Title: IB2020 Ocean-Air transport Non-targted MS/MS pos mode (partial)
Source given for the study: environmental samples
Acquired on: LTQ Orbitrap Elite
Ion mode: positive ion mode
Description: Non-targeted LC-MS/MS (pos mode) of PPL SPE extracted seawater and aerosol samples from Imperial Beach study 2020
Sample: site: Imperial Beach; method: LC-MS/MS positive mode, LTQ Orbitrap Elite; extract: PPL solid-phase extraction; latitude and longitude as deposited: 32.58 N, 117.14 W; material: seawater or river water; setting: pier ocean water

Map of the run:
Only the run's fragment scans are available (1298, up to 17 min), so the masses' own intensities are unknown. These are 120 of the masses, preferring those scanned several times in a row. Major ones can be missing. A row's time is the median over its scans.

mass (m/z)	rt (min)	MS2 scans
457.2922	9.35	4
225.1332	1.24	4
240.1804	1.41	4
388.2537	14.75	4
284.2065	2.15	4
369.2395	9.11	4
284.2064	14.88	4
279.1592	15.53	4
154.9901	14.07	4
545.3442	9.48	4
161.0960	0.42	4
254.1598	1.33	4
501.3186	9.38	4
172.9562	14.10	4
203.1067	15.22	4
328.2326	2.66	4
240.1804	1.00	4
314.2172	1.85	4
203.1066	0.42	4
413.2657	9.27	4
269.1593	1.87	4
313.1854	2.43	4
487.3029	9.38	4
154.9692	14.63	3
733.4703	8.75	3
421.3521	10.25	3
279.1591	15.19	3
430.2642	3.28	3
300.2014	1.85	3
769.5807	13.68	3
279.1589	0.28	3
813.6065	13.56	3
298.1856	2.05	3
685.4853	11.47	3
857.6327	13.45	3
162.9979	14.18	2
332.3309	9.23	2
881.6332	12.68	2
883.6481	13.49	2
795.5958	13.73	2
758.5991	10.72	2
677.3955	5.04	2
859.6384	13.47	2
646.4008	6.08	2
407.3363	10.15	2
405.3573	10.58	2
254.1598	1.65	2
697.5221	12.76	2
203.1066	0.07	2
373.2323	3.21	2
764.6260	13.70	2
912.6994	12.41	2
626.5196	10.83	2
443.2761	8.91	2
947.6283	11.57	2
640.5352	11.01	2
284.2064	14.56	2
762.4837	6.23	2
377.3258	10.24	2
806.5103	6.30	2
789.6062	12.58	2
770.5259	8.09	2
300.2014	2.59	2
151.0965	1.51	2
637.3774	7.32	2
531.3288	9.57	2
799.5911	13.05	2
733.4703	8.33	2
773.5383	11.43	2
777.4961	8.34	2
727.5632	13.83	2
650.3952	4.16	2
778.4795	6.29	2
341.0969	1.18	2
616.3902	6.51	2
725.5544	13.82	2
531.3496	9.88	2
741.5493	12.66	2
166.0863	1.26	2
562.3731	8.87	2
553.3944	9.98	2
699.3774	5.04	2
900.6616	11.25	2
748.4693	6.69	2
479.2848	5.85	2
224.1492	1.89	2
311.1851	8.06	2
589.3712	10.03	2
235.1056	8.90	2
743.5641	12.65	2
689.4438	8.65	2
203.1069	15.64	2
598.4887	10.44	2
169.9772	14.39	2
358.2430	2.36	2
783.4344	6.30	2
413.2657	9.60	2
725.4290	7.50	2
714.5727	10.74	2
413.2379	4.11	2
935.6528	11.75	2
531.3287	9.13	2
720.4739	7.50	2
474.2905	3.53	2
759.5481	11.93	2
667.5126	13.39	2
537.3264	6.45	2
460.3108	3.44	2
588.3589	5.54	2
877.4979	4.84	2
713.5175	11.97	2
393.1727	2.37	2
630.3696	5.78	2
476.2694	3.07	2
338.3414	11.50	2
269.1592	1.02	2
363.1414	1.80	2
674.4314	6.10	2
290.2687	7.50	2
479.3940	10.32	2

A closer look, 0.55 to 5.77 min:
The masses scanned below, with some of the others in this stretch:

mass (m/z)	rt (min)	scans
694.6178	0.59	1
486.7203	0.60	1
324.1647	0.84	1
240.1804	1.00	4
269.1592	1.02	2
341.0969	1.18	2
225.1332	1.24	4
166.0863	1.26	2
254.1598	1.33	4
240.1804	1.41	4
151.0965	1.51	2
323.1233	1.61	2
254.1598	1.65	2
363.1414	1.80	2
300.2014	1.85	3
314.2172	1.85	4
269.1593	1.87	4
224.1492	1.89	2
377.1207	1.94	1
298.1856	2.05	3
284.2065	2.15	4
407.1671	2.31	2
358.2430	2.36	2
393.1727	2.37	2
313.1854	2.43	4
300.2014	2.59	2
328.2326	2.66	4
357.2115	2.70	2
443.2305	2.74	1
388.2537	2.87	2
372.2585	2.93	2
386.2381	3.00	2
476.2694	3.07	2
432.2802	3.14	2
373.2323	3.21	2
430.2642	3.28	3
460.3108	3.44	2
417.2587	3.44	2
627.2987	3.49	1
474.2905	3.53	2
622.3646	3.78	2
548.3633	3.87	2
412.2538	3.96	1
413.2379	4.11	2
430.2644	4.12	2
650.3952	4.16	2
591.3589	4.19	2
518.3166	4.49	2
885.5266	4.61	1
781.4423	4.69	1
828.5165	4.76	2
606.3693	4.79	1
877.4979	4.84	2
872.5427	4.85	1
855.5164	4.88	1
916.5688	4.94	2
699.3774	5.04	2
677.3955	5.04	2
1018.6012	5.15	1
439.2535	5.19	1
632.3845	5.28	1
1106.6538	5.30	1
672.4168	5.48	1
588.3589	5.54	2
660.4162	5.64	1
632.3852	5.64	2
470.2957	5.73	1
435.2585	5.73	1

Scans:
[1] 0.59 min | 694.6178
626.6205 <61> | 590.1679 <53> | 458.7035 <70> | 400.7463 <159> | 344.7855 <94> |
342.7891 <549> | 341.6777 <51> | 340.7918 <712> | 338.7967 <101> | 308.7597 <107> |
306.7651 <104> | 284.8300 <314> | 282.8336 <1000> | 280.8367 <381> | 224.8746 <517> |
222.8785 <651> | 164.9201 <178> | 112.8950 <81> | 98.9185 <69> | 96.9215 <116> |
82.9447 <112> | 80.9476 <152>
Reads as inorganic or metal-containing ion. (p = 0.65)

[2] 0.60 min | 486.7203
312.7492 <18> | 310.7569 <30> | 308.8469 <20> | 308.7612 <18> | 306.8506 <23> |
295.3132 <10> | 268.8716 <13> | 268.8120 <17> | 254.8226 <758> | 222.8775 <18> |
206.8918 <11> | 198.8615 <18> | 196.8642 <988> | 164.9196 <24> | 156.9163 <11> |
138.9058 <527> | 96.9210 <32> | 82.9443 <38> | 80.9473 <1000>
Reads as inorganic or metal-containing ion. (p = 0.80)

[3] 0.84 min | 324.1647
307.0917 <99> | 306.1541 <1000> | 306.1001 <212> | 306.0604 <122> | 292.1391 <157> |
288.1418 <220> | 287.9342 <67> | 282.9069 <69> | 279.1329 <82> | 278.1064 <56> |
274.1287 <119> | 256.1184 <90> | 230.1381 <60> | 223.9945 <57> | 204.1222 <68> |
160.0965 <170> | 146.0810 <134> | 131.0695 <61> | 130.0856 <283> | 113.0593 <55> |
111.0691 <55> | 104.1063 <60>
Tentative composition C13H26NO8+. (p = 0.58).
Fragment ions: m/z 104.1063 C5H14NO+; m/z 113.0593 C6H9O2+; m/z 130.0856 C6H12NO2+; m/z 131.0695 C6H11O3+; m/z 146.0810 C6H12NO3+; m/z 160.0965 C7H14NO3+; m/z 204.1222 C9H18NO4+; m/z 230.1381 C11H20NO4+ (loss of C2H6O4); m/z 288.1418 C13H22NO6+ (loss of 2 H2O); m/z 306.1541 C13H24NO7+ (loss of H2O)

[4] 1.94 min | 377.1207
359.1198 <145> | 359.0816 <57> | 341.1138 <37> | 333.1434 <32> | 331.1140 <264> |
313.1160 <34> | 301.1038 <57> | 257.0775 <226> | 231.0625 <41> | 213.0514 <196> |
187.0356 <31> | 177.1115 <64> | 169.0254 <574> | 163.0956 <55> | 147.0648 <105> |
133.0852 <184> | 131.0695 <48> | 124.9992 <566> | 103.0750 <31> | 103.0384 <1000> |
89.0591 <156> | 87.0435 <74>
Neutral losses: CH2O2 to 331.1140. By mass alone: 163.0956 C7H15O4+, 147.0648 C6H11O4+, 103.0384 C4H7O3+, 89.0591 C4H9O2+, 87.0435 C4H7O2+. Commonly read as 89.0591 (polyethylene glycol unit), though other structures fit. Candidate ion formulas, none certain: C17H22NaO8+, score 0.39. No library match.

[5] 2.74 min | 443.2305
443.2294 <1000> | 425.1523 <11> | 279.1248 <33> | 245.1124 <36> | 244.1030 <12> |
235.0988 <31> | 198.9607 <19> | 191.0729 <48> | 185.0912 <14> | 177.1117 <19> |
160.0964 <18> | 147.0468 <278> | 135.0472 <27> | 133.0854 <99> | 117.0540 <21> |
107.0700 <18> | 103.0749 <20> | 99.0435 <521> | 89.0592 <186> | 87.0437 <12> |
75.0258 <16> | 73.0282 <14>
By mass alone: 99.0435 C5H7O2+, 89.0592 C4H9O2+. Commonly read as 89.0592 (polyethylene glycol unit), though other structures fit. No formula scored well. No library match.

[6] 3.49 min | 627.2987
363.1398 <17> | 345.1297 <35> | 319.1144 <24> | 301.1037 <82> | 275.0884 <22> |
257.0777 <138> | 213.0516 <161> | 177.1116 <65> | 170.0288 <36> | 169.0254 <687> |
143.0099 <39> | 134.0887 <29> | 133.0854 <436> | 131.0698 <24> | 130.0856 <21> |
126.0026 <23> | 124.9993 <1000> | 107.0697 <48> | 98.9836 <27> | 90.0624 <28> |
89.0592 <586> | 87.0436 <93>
Ion C24H52O16P+, likely [M+H]+ of C24H51O16P; structure open. (p = 0.89). Likely class: Organic phosphoric acids and derivatives.
Candidates for C24H51O16P [M+H]+, with the chance of each: O=P(O)(OCCOCCOCCOCCOCCOCCO)OCCOCCOCCOCCOCCOCCO (in silico) (7%); O=P(O)(O)OCCOCCOCCOCCOCCOCCOCCOCCOCCOCCOCCOCCO (in silico) (7%); none of these (86%)
Fragment ions: m/z 87.0436 C4H7O2+; m/z 89.0592 C4H9O2+; m/z 107.0697 C4H11O3+; m/z 124.9993 C2H6O4P+; m/z 169.0254 C4H10O5P+; m/z 177.1116 C8H17O4+; m/z 213.0516 C6H14O6P+; m/z 257.0777 C8H18O7P+; m/z 301.1037 C10H22O8P+

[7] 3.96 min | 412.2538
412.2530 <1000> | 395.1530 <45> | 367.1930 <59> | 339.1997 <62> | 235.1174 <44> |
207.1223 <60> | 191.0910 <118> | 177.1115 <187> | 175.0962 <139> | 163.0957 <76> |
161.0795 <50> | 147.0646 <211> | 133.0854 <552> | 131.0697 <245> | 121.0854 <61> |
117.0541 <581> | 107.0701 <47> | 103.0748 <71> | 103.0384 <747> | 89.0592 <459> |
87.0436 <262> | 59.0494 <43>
Tentative composition C18H38NO9+. This ion alone may not settle the call. (p = 0.81).
Fragment ions: m/z 59.0494 C3H7O+; m/z 87.0436 C4H7O2+; m/z 89.0592 C4H9O2+; m/z 103.0384 C4H7O3+; m/z 103.0748 C5H11O2+; m/z 107.0701 C4H11O3+; m/z 117.0541 C5H9O3+; m/z 121.0854 C5H13O3+; m/z 131.0697 C6H11O3+; m/z 147.0646 C6H11O4+; m/z 161.0795 C7H13O4+; m/z 163.0957 C7H15O4+; m/z 175.0962 C8H15O4+; m/z 177.1115 C8H17O4+; m/z 191.0910 C8H15O5+; m/z 207.1223 C9H19O5+; m/z 235.1174 C10H19O6+; m/z 339.1997 C15H31O8+ (loss of C3H7NO); m/z 367.1930 C16H31O9+ (loss of C2H7N); m/z 412.2530 C18H38NO9+ (precursor)

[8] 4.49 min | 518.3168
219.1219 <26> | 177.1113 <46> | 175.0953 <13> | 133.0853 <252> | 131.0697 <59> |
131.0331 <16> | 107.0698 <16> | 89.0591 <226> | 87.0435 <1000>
Ion C22H48NO12+, likely [M+NH4]+ of C22H44O12; structure open. (p = 1.00). Likely class: Carboxylic acids and derivatives.
Candidates for C22H44O12 [M+NH4]+, with the chance of each: CC(=O)OCCOCCOCCOCCOCCOCCOCCOCCOCCOCCO (in silico) (21%); COC(=O)CCOCCOCCOCCOCCOCCOCCOCCOCCOCCO (3%); none of these (76%)
Fragment ions: m/z 87.0435 C4H7O2+; m/z 89.0591 C4H9O2+; m/z 131.0697 C6H11O3+; m/z 177.1113 C8H17O4+

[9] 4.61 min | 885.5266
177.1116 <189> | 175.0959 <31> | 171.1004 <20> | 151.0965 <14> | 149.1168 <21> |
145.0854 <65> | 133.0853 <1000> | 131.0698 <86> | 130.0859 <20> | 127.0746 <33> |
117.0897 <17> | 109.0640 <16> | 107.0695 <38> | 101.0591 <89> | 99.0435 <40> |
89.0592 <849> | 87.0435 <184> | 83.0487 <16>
By mass alone: 145.0854 C7H13O3+, 131.0698 C6H11O3+, 101.0591 C5H9O2+, 89.0592 C4H9O2+, 87.0435 C4H7O2+. Commonly read as 89.0592 (polyethylene glycol unit), though other structures fit. No formula scored well. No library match.

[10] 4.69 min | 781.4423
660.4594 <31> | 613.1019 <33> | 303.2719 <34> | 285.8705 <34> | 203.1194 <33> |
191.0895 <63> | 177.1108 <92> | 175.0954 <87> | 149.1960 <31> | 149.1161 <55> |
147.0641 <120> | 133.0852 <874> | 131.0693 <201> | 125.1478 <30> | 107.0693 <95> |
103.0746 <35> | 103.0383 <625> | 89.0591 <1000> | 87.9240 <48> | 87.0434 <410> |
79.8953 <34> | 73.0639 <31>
By mass alone: 149.1161 C7H17O3+, 131.0693 C6H11O3+, 107.0693 C4H11O3+, 103.0383 C4H7O3+, 89.0591 C4H9O2+, 87.0434 C4H7O2+. Commonly read as 89.0591 (polyethylene glycol unit), though other structures fit. No formula scored well. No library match.

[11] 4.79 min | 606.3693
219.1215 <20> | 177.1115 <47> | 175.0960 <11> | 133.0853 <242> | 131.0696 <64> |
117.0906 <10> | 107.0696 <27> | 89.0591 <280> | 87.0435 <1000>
Ion C26H56NO14+, likely [M+NH4]+ of C26H52O14; structure open. (p = 1.00).
Candidates for C26H52O14 [M+NH4]+, with the chance of each: CC(=O)OCCOCCOCCOCCOCCOCCOCCOCCOCCOCCOCCOCCO (in silico) (23%); none of these (77%)
Fragment ions: m/z 87.0435 C4H7O2+; m/z 89.0591 C4H9O2+; m/z 131.0696 C6H11O3+; m/z 177.1115 C8H17O4+

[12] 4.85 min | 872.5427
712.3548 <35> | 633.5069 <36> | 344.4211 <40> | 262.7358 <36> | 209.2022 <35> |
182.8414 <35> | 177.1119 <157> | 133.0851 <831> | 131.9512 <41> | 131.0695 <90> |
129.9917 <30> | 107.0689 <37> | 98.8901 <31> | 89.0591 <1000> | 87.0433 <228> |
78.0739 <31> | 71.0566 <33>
Likely OCCOCCOCCOCCOCCOCCOCCOCCOCCOCCOCCOCCOCCOCCOCCOCCOCCOCCOCCO (C38H78O20, [M+NH4]+). (p = 0.72). Likely class: Organooxygen compounds.
Candidates for C38H78O20 [M+NH4]+, with the chance of each: OCCOCCOCCOCCOCCOCCOCCOCCOCCOCCOCCOCCOCCOCCOCCOCCOCCOCCOCCO (72%); none of these (28%)
Fragment ions: m/z 87.0433 C4H7O2+; m/z 89.0591 C4H9O2+ from *CCOCCO; m/z 131.0695 C6H11O3+; m/z 177.1119 C8H17O4+ from *CCOCCOCCOCCO

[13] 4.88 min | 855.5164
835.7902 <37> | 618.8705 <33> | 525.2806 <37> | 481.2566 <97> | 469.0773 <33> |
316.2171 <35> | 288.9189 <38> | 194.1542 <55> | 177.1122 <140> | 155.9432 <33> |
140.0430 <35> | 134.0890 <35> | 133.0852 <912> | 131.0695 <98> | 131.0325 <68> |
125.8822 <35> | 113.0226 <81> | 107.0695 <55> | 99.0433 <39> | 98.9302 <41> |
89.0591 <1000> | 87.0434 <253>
Comes out with scan 12, and the two masses fit one molecule, C38H78O20, as [M+NH4]+ there and [M+H]+ here. So this ion is probably C38H79O20+.
Candidates for C38H78O20 [M+H]+, with the chance of each: OCCOCCOCCOCCOCCOCCOCCOCCOCCOCCOCCOCCOCCOCCOCCOCCOCCOCCOCCO (39%); none of these (61%)
Fragment ions: m/z 87.0434 C4H7O2+; m/z 89.0591 C4H9O2+; m/z 107.0695 C4H11O3+; m/z 113.0226 C5H5O3+; m/z 131.0325 C5H7O4+; m/z 131.0695 C6H11O3+; m/z 177.1122 C8H17O4+

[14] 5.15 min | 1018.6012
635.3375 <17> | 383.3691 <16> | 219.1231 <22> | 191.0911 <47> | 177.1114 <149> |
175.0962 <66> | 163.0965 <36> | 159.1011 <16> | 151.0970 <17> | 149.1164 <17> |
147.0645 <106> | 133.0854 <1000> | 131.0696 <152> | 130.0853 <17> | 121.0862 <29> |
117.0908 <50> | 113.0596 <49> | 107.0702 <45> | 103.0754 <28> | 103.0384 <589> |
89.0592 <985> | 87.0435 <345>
By mass alone: 147.0645 C6H11O4+, 131.0696 C6H11O3+, 117.0908 C6H13O2+, 103.0384 C4H7O3+, 89.0592 C4H9O2+, 87.0435 C4H7O2+. Commonly read as 89.0592 (polyethylene glycol unit), though other structures fit. No formula scored well. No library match.

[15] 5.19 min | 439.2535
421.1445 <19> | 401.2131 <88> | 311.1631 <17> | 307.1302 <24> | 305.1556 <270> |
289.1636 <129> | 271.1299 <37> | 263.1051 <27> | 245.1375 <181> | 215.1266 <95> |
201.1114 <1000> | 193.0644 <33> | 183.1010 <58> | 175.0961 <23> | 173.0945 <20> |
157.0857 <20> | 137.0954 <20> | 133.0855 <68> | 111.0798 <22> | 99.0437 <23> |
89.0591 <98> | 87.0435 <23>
By mass alone: 89.0591 C4H9O2+. No formula scored well. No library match.

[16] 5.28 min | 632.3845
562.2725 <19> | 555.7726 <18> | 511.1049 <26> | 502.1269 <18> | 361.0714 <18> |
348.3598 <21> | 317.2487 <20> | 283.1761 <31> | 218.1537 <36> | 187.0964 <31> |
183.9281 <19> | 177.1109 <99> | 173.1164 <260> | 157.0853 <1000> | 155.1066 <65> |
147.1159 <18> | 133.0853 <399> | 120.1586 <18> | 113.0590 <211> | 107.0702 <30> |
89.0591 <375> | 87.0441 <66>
Ion C28H58NO14+, likely [M+NH4]+ of C28H54O14; structure open. (p = 0.97).
Candidates for C28H54O14 [M+NH4]+, with the chance of each: C=C(C)C(=O)OCCOCCOCCOCCOCCOCCOCCOCCOCCOCCOCCOCCO (19%); CC(=O)CCCC(=O)OCCOCCOCCOCCOCCOCCOCCOCCOCCOCCOCCO (in silico) (3%); none of these (78%)
Fragment ions: m/z 87.0441 C4H7O2+; m/z 89.0591 C4H9O2+; m/z 113.0590 C6H9O2+; m/z 155.1066 C9H15O2+; m/z 157.0853 C8H13O3+; m/z 173.1164 C9H17O3+; m/z 177.1109 C8H17O4+

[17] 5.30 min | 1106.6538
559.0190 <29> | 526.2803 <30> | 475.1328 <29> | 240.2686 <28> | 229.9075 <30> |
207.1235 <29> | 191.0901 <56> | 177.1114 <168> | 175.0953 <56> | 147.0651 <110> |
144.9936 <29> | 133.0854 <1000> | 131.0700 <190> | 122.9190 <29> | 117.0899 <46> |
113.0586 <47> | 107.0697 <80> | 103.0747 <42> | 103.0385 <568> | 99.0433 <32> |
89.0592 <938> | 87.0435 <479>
Ion C48H100NO26+, likely [2M+NH4]+ of C24H48O13; structure open. (p = 0.87). Likely class: Carboxylic acids and derivatives. This ion alone may not settle the call.
Fragment ions: m/z 87.0435 C4H7O2+; m/z 89.0592 C4H9O2+; m/z 103.0385 C4H7O3+; m/z 103.0747 C5H11O2+; m/z 107.0697 C4H11O3+; m/z 113.0586 C6H9O2+; m/z 117.0899 C6H13O2+; m/z 131.0700 C6H11O3+; m/z 147.0651 C6H11O4+; m/z 175.0953 C8H15O4+; m/z 177.1114 C8H17O4+; m/z 191.0901 C8H15O5+

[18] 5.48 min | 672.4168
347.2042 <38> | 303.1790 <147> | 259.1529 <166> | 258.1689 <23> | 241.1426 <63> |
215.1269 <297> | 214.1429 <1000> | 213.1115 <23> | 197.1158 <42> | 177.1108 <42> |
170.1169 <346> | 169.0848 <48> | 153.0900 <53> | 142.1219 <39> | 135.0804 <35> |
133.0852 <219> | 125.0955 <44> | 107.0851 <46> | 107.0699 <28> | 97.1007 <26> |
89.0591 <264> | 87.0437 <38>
Candidate ion formulas, none certain: C31H62NO14+, score 0.85; C35H64NO7P2+, score 0.12. Assuming C31H62NO14+: fragment formulas: 303.1790 C15H27O6+, 259.1529 C13H23O5+, 241.1426 C13H21O4+, 215.1269 C11H19O4+, 214.1429 C11H20NO3+, 197.1158 C11H17O3+, 177.1108 C8H17O4+, 170.1169 C9H16NO2+, 169.0848 C9H13O3+, 153.0900 C9H13O2+, 125.0955 C8H13O+, 107.0851 C8H11+, 89.0591 C4H9O2+. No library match.

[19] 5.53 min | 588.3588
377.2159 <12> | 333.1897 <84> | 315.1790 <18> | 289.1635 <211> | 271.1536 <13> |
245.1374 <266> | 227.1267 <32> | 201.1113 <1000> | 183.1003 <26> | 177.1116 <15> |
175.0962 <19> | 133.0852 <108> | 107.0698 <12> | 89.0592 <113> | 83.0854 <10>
Ion C26H54NO13+, likely [M+NH4]+ of C26H50O13; structure open. (p = 0.98). Likely class: Fatty Acyls.
Candidates for C26H50O13 [M+NH4]+, with the chance of each: O=C(CCCCCCC(=O)OCCOCCOCCOCCOCCO)OCCOCCOCCOCCO (in silico) (19%); none of these (81%)
Fragment ions: m/z 89.0592 C4H9O2+; m/z 201.1113 C10H17O4+; m/z 245.1374 C12H21O5+; m/z 289.1635 C14H25O6+

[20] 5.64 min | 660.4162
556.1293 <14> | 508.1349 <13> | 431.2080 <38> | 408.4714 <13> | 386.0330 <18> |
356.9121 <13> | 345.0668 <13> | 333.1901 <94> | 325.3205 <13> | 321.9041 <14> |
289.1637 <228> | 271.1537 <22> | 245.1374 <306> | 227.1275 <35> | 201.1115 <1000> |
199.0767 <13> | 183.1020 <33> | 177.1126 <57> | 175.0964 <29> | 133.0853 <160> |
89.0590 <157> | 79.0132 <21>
Ion C30H62NO14+, likely [M+NH4]+ of C30H58O14; structure open. (p = 0.95).
Fragment ions: m/z 89.0590 C4H9O2+; m/z 201.1115 C10H17O4+; m/z 245.1374 C12H21O5+; m/z 289.1637 C14H25O6+; m/z 333.1901 C16H29O7+

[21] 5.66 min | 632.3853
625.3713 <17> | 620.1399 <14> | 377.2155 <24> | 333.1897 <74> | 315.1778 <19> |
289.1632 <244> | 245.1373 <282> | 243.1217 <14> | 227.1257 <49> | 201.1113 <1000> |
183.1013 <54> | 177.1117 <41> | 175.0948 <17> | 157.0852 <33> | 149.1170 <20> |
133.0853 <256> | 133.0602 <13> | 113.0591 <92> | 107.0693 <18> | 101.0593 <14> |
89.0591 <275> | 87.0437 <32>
Ion C28H58NO14+, likely [M+NH4]+ of C28H54O14; structure open. (p = 0.97).
Candidates for C28H54O14 [M+NH4]+, with the chance of each: O=C(CCCCCCC(=O)OCCOCCOCCOCCOCCO)OCCOCCOCCOCCOCCO (in silico) (13%); O=C(O)CCCCCCC(=O)OCCOCCOCCOCCOCCOCCOCCOCCOCCOCCO (in silico) (6%); none of these (81%)
Fragment ions: m/z 89.0591 C4H9O2+; m/z 113.0591 C6H9O2+; m/z 177.1117 C8H17O4+; m/z 183.1013 C10H15O3+; m/z 201.1113 C10H17O4+; m/z 227.1257 C12H19O4+; m/z 245.1373 C12H21O5+; m/z 289.1632 C14H25O6+; m/z 333.1897 C16H29O7+

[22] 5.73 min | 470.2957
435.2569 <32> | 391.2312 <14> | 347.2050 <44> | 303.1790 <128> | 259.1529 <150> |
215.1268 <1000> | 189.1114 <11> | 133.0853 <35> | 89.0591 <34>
Ion C21H44NO10+, likely [M+NH4]+ of C21H40O10; structure open. (p = 0.98).
Candidates for C21H40O10 [M+NH4]+, with the chance of each: O=C(O)CCCCCCCC(=O)OCCOCCOCCOCCOCCOCCO (in silico) (21%); none of these (79%)
Fragment ions: m/z 215.1268 C11H19O4+

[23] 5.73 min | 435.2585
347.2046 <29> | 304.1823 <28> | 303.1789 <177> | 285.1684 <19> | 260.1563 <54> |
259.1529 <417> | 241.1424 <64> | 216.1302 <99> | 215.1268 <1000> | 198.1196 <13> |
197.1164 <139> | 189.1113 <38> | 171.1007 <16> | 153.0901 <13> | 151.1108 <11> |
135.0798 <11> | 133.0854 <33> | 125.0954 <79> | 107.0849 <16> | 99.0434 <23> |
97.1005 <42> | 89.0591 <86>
Elutes with scan 22, and the two masses fit one molecule, C21H40O10, as [M+NH4]+ there and [M+H-H2O]+ here. So this ion is probably C21H39O9+.
Candidates for C21H38O9 [M+H]+, with the chance of each: O=C1CCCCCCCC(=O)OCCOCCOCCOCCOCCOCCO1 (in silico) (17%); none of these (83%)
Fragment ions: m/z 89.0591 C4H9O2+; m/z 97.1005 C7H13+; m/z 125.0954 C8H13O+; m/z 197.1164 C11H17O3+; m/z 215.1268 C11H19O4+; m/z 241.1424 C13H21O4+; m/z 259.1529 C13H23O5+; m/z 303.1789 C15H27O6+

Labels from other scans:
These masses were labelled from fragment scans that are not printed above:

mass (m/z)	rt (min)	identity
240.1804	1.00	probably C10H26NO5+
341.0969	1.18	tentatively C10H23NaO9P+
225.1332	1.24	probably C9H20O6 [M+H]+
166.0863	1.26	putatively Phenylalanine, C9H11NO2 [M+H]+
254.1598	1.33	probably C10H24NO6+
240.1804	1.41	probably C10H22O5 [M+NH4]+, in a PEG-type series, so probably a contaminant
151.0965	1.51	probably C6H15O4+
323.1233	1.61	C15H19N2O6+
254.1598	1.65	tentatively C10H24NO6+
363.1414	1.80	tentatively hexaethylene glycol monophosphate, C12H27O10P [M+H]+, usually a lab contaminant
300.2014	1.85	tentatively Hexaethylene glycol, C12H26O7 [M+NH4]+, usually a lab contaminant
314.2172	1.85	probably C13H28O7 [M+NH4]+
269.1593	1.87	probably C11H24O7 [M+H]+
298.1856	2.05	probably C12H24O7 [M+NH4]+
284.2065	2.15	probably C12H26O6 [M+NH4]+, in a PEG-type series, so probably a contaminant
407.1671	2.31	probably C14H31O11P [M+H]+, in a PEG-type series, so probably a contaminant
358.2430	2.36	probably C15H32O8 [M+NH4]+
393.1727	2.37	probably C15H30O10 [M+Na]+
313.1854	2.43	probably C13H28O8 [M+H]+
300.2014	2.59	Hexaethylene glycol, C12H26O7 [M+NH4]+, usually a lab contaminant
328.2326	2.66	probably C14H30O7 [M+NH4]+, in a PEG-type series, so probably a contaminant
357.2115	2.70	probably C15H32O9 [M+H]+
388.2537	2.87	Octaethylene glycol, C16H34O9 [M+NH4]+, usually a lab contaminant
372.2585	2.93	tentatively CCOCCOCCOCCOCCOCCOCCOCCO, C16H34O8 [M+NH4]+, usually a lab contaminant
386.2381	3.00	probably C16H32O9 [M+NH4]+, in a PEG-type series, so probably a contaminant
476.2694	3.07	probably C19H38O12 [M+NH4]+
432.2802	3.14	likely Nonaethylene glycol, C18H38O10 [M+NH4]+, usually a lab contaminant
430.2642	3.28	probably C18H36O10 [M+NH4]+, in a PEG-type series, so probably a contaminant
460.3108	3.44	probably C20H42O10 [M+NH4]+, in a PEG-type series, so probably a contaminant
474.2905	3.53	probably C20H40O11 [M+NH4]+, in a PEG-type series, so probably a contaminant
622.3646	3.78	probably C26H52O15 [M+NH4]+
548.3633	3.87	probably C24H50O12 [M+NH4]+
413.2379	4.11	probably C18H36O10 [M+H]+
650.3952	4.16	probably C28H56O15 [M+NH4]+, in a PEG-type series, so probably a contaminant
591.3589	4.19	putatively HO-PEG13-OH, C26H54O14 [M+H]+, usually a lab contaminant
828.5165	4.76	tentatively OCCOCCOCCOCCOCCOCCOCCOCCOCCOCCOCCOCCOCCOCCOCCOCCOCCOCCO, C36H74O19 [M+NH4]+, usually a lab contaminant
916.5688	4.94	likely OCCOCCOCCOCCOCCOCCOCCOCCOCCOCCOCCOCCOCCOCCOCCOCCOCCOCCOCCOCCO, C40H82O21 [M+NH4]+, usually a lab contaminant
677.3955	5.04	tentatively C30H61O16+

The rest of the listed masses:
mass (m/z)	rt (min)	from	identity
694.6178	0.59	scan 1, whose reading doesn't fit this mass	unlabelled
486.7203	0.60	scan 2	probably an inorganic or metal-containing ion
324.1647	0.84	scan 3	tentatively C13H26NO8+
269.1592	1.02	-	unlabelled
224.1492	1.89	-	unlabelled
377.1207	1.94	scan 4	unlabelled
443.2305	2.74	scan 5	unlabelled
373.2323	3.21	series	probably an ethoxylated polymer, in a series 44.026 Da apart in neutral mass
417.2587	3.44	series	probably an ethoxylated polymer, in a series 44.026 Da apart in neutral mass
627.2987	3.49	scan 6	probably C24H51O16P [M+H]+, in a PEG-type series, so probably a contaminant
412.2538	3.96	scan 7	tentatively C18H38NO9+
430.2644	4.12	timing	probably [M+NH4]+ of the molecule that gives 413.2379 (C18H36O10)
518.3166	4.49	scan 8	probably C22H44O12 [M+NH4]+
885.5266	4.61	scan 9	unlabelled
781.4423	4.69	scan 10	unlabelled
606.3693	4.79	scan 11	probably C26H52O14 [M+NH4]+
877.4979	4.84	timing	probably [M+Na]+ of the molecule that gives 872.5427 (C38H78O20), usually a lab contaminant
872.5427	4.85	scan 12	likely OCCOCCOCCOCCOCCOCCOCCOCCOCCOCCOCCOCCOCCOCCOCCOCCOCCOCCOCCO, C38H78O20 [M+NH4]+, usually a lab contaminant
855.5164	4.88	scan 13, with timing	probably [M+H]+ of the molecule that gives 872.5427 (C38H78O20), usually a lab contaminant
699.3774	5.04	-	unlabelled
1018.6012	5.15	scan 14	unlabelled
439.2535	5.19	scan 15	unlabelled
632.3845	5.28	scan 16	probably C28H54O14 [M+NH4]+, in a PEG-type series, so probably a contaminant
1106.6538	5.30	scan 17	probably C24H48O13 [2M+NH4]+
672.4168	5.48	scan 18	unlabelled
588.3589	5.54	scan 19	probably C26H50O13 [M+NH4]+, in a PEG-type series, so probably a contaminant
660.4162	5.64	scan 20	probably C30H58O14 [M+NH4]+
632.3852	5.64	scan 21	probably C28H54O14 [M+NH4]+, in a PEG-type series, so probably a contaminant
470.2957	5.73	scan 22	probably C21H40O10 [M+NH4]+, in a PEG-type series, so probably a contaminant
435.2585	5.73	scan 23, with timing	probably [M+H-H2O]+ of the molecule that gives 470.2957 (C21H40O10), in a PEG-type series, so probably a contaminant

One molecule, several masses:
- At 4.11 min, 2 masses probably come from one molecule, C18H36O10: 413.2379 [M+H]+ and 430.2644 [M+NH4]+.
- At 4.85 min, 3 masses probably come from one molecule, likely OCCOCCOCCOCCOCCOCCOCCOCCOCCOCCOCCOCCOCCOCCOCCOCCOCCOCCOCCO (C38H78O20), usually a lab contaminant: 872.5427 [M+NH4]+, 855.5164 [M+H]+ and 877.4979 [M+Na]+.
- At 5.73 min, 2 masses probably come from one molecule, C21H40O10, in a PEG-type series, so probably a contaminant: 470.2957 [M+NH4]+ and 435.2585 [M+H-H2O]+.